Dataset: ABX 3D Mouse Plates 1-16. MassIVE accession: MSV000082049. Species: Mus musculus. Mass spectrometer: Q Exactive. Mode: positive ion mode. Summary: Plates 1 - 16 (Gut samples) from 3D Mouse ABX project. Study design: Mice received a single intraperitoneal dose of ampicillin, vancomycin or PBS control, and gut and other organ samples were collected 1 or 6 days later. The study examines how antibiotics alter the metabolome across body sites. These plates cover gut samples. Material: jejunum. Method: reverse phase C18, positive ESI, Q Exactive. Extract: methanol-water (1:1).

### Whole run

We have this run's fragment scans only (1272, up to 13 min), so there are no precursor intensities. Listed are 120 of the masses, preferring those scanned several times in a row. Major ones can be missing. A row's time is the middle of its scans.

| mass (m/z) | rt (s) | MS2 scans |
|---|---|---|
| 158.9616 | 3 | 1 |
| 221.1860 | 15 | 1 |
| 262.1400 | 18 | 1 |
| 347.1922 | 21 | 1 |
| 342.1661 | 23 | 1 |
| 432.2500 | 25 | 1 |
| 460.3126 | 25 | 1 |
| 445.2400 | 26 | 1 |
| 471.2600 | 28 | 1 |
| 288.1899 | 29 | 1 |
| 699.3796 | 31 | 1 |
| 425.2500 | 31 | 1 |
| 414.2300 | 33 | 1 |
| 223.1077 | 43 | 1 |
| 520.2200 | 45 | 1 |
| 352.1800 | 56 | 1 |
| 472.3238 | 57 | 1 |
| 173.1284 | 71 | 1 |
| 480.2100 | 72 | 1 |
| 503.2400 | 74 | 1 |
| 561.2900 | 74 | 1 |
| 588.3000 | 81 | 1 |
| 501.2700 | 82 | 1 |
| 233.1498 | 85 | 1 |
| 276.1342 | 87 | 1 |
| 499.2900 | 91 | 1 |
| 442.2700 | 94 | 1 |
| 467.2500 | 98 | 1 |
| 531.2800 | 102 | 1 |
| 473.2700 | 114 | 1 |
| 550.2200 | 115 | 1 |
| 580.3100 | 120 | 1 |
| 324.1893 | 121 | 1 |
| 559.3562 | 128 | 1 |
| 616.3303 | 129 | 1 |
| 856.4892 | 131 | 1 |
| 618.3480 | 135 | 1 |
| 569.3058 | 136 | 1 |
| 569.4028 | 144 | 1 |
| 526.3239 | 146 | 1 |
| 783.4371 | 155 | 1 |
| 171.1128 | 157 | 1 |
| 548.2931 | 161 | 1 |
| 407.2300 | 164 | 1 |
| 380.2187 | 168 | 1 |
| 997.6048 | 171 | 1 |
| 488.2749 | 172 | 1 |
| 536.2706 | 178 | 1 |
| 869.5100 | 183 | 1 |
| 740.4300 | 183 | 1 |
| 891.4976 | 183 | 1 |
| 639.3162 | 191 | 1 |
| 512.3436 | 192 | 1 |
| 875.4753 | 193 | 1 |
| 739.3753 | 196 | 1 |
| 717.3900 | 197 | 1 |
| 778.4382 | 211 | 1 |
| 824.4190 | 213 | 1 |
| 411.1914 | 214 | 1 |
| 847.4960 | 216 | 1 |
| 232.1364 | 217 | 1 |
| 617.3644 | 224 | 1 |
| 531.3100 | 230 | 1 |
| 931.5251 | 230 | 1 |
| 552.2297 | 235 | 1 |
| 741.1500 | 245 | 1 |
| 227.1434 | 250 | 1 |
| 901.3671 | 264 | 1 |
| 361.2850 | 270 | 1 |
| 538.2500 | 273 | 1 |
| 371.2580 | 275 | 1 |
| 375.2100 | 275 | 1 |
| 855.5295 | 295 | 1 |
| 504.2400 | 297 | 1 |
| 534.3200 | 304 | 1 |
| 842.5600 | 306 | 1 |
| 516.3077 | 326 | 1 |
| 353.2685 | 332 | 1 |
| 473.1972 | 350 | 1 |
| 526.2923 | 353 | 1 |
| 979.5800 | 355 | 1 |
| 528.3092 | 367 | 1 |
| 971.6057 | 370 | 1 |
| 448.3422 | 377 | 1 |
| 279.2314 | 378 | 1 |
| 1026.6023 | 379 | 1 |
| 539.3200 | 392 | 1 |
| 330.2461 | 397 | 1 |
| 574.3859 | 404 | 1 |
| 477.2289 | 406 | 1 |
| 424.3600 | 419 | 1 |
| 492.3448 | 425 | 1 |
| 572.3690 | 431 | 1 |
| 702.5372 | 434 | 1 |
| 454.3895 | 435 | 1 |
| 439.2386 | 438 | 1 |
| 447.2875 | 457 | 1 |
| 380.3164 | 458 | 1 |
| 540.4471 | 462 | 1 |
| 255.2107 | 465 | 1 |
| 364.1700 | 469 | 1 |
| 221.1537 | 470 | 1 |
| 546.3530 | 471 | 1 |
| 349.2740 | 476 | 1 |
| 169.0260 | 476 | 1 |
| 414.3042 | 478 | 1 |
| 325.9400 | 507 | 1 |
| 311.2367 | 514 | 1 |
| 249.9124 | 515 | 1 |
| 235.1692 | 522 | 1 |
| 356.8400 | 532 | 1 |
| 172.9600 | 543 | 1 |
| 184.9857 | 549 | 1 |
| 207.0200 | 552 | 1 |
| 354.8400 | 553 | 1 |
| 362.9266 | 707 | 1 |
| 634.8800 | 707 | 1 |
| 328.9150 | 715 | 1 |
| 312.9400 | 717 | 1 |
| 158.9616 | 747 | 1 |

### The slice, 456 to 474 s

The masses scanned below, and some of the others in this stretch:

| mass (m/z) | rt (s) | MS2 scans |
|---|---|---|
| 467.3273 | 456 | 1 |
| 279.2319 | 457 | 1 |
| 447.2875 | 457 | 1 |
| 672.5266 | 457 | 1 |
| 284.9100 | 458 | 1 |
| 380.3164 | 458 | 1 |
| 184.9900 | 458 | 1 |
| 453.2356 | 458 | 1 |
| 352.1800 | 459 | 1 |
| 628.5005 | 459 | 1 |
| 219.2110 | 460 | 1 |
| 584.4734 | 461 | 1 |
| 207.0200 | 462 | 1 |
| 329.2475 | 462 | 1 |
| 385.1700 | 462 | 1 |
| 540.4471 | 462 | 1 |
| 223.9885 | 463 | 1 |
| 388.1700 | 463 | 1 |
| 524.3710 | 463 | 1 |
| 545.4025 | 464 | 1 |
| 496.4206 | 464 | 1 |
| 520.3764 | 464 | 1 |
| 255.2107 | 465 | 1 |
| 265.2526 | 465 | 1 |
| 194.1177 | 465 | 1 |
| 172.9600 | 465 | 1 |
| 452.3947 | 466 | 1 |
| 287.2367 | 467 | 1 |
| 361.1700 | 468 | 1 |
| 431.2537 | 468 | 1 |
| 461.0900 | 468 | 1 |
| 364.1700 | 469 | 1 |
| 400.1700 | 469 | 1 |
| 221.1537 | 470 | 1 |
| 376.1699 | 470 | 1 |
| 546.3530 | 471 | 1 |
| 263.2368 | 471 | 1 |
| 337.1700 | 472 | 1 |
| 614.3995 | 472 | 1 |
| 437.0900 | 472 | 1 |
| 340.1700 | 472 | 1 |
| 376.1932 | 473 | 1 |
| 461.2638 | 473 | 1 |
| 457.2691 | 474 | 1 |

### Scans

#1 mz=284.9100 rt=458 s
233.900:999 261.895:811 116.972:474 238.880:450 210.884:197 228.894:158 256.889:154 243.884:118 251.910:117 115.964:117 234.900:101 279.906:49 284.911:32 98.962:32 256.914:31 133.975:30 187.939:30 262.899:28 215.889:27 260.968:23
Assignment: Likely inorganic or metal-containing ion.

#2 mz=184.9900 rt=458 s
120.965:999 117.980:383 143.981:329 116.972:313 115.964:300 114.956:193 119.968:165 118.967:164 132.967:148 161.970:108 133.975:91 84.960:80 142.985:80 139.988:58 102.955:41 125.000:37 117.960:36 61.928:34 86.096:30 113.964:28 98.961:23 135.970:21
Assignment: Likely inorganic or metal-containing ion.

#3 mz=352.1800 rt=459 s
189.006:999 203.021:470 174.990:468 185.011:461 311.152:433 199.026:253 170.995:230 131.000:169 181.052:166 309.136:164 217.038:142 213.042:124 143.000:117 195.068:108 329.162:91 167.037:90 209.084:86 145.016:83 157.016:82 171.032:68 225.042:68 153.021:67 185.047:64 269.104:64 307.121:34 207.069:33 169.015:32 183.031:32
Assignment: Likely metal adduct ion.

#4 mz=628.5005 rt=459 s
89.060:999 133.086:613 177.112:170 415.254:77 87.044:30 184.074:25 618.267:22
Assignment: [M+NH4]+ of C32H66O10; a weak lead is CCCCCCCCCCCCCCOCCOCCOCCOCCOCCOCCOCCOCCOCCO or something close to it. Likely class: Organooxygen compounds.
Fragment ions: m/z 89.060 C4H9O2+; m/z 133.086 C6H13O3+; m/z 177.112 C8H17O4+; m/z 415.254 C18H39O10+

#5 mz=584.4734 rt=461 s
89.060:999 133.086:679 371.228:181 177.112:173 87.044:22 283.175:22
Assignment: [M+NH4]+ of C30H62O9; a weak lead is CCCCCCCCCCCCCCOCCOCCOCCOCCOCCOCCOCCOCCO or something close to it. Likely class: Organooxygen compounds.
Fragment ions: m/z 89.060 C4H9O2+; m/z 133.086 C6H13O3+; m/z 177.112 C8H17O4+; m/z 371.228 C16H35O9+

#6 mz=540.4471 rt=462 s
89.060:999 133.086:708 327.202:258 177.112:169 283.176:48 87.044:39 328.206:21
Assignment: [M+NH4]+ of C28H58O8; a weak lead is CCCCCCCCCCCCCCOCCOCCOCCOCCOCCOCCOCCO or something close to it. Likely class: Organooxygen compounds.
Fragment ions: m/z 283.176 C12H27O7+; m/z 327.202 C14H31O8+

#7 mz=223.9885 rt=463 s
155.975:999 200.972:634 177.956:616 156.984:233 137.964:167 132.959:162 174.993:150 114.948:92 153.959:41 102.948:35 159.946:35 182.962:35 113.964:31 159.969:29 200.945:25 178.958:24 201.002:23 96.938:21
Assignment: Likely inorganic or metal-containing ion.

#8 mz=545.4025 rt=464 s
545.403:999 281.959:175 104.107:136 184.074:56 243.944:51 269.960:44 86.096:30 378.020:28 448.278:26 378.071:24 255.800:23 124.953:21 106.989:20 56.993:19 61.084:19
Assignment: Comes out with scan 6, and the two masses fit one molecule, C28H58O8, as [M+NH4]+ there and [M+Na]+ here. From this scan alone: Small ions: 104.107 C5H14NO+, 86.096 C5H12N+.

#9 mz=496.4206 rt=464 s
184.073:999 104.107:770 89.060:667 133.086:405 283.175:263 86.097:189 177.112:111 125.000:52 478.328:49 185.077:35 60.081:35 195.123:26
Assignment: Small ions: 133.086 C6H13O3+, 104.107 C5H14NO+, 89.060 C4H9O2+, 86.097 C5H12N+.

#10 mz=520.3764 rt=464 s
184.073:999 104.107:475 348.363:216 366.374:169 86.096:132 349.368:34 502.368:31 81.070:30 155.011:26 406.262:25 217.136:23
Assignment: Ion formula C27H55NO6P+; adduct and structure open. Likely class: Glycerophospholipids.
Fragment ions: m/z 86.096 C5H12N+; m/z 104.107 C5H14NO+; m/z 184.073 C5H15NO4P+; m/z 348.363 C24H46N+; m/z 366.374 C24H48NO+

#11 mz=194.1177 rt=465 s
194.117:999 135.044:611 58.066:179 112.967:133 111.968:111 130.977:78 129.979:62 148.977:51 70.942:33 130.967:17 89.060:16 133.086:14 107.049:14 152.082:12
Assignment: Likely formula C11H16NO2 ([M]+, ion C11H16NO2+).
Fragment ions: m/z 58.066 C3H8N+; m/z 135.044 C8H7O2+; m/z 194.117 C11H16NO2+ (precursor)
Chance of each structure for C11H16NO2 [M]+: 0.51 (4-carboxyphenyl)methyl-trimethylazanium, C[N+](C)(C)Cc1ccc(C(=O)O)cc1; 0.49 not listed

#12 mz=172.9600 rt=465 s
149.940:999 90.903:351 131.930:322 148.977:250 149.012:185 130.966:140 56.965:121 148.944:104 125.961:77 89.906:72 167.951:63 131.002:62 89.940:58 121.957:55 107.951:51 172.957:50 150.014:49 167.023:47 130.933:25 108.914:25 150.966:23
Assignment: Likely inorganic or metal-containing ion.

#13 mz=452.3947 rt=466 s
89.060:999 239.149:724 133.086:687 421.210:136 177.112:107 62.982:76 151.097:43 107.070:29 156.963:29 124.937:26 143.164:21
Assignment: Likely CCCCCCCCCCCCCCOCCOCCOCCOCCOCCO or a close isomer (C24H50O6, [M+NH4]+). Likely class: Organooxygen compounds.
Fragment ions: m/z 151.097 C6H15O4+; m/z 239.149 C10H23O6+

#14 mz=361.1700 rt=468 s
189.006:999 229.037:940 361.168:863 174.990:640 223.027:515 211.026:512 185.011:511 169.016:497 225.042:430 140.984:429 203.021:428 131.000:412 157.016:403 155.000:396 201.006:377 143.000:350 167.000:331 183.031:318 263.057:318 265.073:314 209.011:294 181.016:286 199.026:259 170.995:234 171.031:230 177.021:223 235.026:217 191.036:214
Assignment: Reads as nickel adduct ion (NiC17H35O2S+).

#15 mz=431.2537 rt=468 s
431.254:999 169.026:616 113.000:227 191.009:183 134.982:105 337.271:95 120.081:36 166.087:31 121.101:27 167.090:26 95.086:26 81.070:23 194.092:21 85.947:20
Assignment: Ion formula probably C20H41NaO6P+.
Fragment ions: m/z 95.086 C7H11+; m/z 121.101 C9H13+; m/z 134.982 CH5NaO4P+; m/z 191.009 C4H9NaO5P+; m/z 337.271 C19H38NaO3+; m/z 431.254 C20H41NaO6P+ (precursor)
Chance of each structure for C20H41O6P [M+Na]+: 0.13 CCCCCCCCCCCCCCCC1OCC(COP(=O)(O)OC)O1 (in silico); 0.87 not listed

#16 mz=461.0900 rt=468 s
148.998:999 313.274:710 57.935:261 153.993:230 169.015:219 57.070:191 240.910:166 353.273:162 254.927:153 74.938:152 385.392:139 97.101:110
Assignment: Small ions: 97.101 C7H13+, 57.070 C4H9+.

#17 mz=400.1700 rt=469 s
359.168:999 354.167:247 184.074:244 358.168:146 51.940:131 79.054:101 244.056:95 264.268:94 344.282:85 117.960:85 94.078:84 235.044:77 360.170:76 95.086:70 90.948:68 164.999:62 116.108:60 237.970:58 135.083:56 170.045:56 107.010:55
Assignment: Formula candidates: C17H26N3O8+ 0.09. Small ions: 95.086 C7H11+, 79.054 C6H7+.

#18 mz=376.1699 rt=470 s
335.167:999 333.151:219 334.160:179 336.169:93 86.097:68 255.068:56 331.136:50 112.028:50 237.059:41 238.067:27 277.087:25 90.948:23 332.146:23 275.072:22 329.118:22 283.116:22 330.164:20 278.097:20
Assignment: Formula candidates: C19H26N3O3S+ 0.23. Neutral losses: C2H2O to 334.160. Small ions: 86.097 C5H12N+.

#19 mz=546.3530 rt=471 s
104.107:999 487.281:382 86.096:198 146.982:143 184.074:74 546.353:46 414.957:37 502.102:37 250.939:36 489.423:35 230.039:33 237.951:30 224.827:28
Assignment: Likely formula C26H54NO7P ([M+Na]+, ion C26H54NNaO7P+). Likely class: Glycerophospholipids.
Fragment ions: m/z 86.096 C5H12N+; m/z 104.107 C5H14NO+; m/z 146.982 C2H5NaO4P+; m/z 487.281 C23H45NaO7P+; m/z 546.353 C26H54NNaO7P+ (precursor)

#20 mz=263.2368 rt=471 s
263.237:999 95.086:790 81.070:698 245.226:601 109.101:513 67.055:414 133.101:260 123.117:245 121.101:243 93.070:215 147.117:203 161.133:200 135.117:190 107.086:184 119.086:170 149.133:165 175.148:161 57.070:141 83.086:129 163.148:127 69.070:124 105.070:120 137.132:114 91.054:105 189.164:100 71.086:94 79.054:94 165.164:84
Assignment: Ion formula C18H31O+; adduct and structure open. Likely class: Fatty Acyls.
Fragment ions: m/z 57.070 C4H9+; m/z 67.055 C5H7+; m/z 69.070 C5H9+; m/z 71.086 C5H11+; m/z 79.054 C6H7+; m/z 81.070 C6H9+; m/z 83.086 C6H11+; m/z 91.054 C7H7+; m/z 93.070 C7H9+; m/z 95.086 C7H11+; m/z 105.070 C8H9+; m/z 107.086 C8H11+; m/z 109.101 C8H13+; m/z 119.086 C9H11+; m/z 121.101 C9H13+; m/z 123.117 C9H15+; m/z 133.101 C10H13+; m/z 135.117 C10H15+; m/z 137.132 C10H17+; m/z 147.117 C11H15+; m/z 149.133 C11H17+; m/z 161.133 C12H17+; m/z 163.148 C12H19+; m/z 165.164 C12H21+; m/z 175.148 C13H19+; m/z 189.164 C14H21+; m/z 245.226 C18H29+; m/z 263.237 C18H31O+ (precursor)

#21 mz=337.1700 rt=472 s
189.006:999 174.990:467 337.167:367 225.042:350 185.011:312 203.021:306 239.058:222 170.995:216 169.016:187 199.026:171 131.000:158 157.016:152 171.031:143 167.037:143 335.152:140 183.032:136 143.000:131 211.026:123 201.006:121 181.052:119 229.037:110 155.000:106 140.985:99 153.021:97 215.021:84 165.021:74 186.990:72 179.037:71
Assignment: Reads as nickel adduct ion (NiC15H35O2S+).

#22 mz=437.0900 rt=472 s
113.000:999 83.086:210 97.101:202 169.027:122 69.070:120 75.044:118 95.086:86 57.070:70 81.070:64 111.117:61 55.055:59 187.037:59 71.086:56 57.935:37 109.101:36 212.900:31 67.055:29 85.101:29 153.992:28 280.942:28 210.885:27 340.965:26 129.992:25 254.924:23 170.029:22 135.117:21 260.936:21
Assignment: Formula candidates: C14H22NaO14+ 0.44. Small ions: 111.117 C8H15+, 97.101 C7H13+, 95.086 C7H11+, 83.086 C6H11+, 81.070 C6H9+, 75.044 C3H7O2+, 71.086 C5H11+, 69.070 C5H9+, 57.070 C4H9+, 55.055 C4H7+.

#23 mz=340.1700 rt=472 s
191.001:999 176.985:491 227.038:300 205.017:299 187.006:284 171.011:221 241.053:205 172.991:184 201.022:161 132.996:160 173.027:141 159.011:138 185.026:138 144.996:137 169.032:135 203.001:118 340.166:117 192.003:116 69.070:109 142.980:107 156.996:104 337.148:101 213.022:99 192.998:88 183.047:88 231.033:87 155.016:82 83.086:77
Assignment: Small ions: 83.086 C6H11+, 69.070 C5H9+.

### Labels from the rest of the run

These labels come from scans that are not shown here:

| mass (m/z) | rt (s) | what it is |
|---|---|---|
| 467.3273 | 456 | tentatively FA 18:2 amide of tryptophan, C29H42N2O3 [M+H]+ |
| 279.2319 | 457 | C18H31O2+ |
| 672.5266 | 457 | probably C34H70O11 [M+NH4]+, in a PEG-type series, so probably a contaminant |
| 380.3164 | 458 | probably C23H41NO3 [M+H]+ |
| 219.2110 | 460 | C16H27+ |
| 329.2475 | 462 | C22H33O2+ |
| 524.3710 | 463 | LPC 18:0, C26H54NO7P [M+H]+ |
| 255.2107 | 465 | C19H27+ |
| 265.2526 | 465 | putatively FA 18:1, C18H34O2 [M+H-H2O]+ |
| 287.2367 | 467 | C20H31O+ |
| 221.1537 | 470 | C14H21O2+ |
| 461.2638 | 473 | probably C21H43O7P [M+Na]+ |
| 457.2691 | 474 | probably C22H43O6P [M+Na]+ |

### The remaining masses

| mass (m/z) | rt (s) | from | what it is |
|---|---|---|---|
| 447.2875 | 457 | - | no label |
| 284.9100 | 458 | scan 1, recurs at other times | probably an inorganic or metal-containing ion (perhaps background, or a peak's tail) |
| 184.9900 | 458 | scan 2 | probably an inorganic or metal-containing ion |
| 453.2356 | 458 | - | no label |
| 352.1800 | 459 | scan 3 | probably a metal adduct ion |
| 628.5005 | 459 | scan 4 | tentatively CCCCCCCCCCCCCCOCCOCCOCCOCCOCCOCCOCCOCCOCCO or an isomer, C32H66O10 [M+NH4]+, usually a lab contaminant |
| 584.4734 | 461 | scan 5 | tentatively CCCCCCCCCCCCCCOCCOCCOCCOCCOCCOCCOCCOCCO or an isomer, C30H62O9 [M+NH4]+, usually a lab contaminant |
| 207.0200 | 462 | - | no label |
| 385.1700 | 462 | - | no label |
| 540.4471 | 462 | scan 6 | tentatively CCCCCCCCCCCCCCOCCOCCOCCOCCOCCOCCOCCO or an isomer, C28H58O8 [M+NH4]+, usually a lab contaminant |
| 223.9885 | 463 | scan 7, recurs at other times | probably an inorganic or metal-containing ion (perhaps background, or a peak's tail) |
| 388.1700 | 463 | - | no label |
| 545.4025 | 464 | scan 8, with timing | probably [M+Na]+ of the molecule that gives 540.4471 (tentatively CCCCCCCCCCCCCCOCCOCCOCCOCCOCCOCCOCCO or an isomer), usually a lab contaminant |
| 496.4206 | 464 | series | probably an ethoxylated polymer, in a series with steps of C2H4O |
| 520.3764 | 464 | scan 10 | C27H55NO6P+ |
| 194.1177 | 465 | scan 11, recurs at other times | probably C11H16NO2 [M]+ (perhaps background, or a peak's tail) |
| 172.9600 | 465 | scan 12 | probably an inorganic or metal-containing ion |
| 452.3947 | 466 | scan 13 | likely CCCCCCCCCCCCCCOCCOCCOCCOCCOCCO or an isomer, C24H50O6 [M+NH4]+, usually a lab contaminant |
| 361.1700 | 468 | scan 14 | probably a nickel adduct ion |
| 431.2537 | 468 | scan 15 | tentatively C20H41NaO6P+ |
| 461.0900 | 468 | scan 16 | no label |
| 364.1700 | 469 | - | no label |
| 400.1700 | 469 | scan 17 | no label |
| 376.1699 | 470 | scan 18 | no label |
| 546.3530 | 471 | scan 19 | probably C26H54NO7P [M+Na]+ |
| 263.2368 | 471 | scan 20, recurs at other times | C18H31O+ (perhaps background, or a peak's tail) |
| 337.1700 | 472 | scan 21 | probably a nickel adduct ion |
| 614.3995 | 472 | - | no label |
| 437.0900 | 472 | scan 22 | no label |
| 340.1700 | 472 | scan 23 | no label |
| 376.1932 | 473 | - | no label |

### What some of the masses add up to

- At 462 s, 2 masses probably come from one molecule, tentatively CCCCCCCCCCCCCCOCCOCCOCCOCCOCCOCCOCCO or an isomer (C28H58O8), usually a lab contaminant: 540.4471 [M+NH4]+ and 545.4025 [M+Na]+.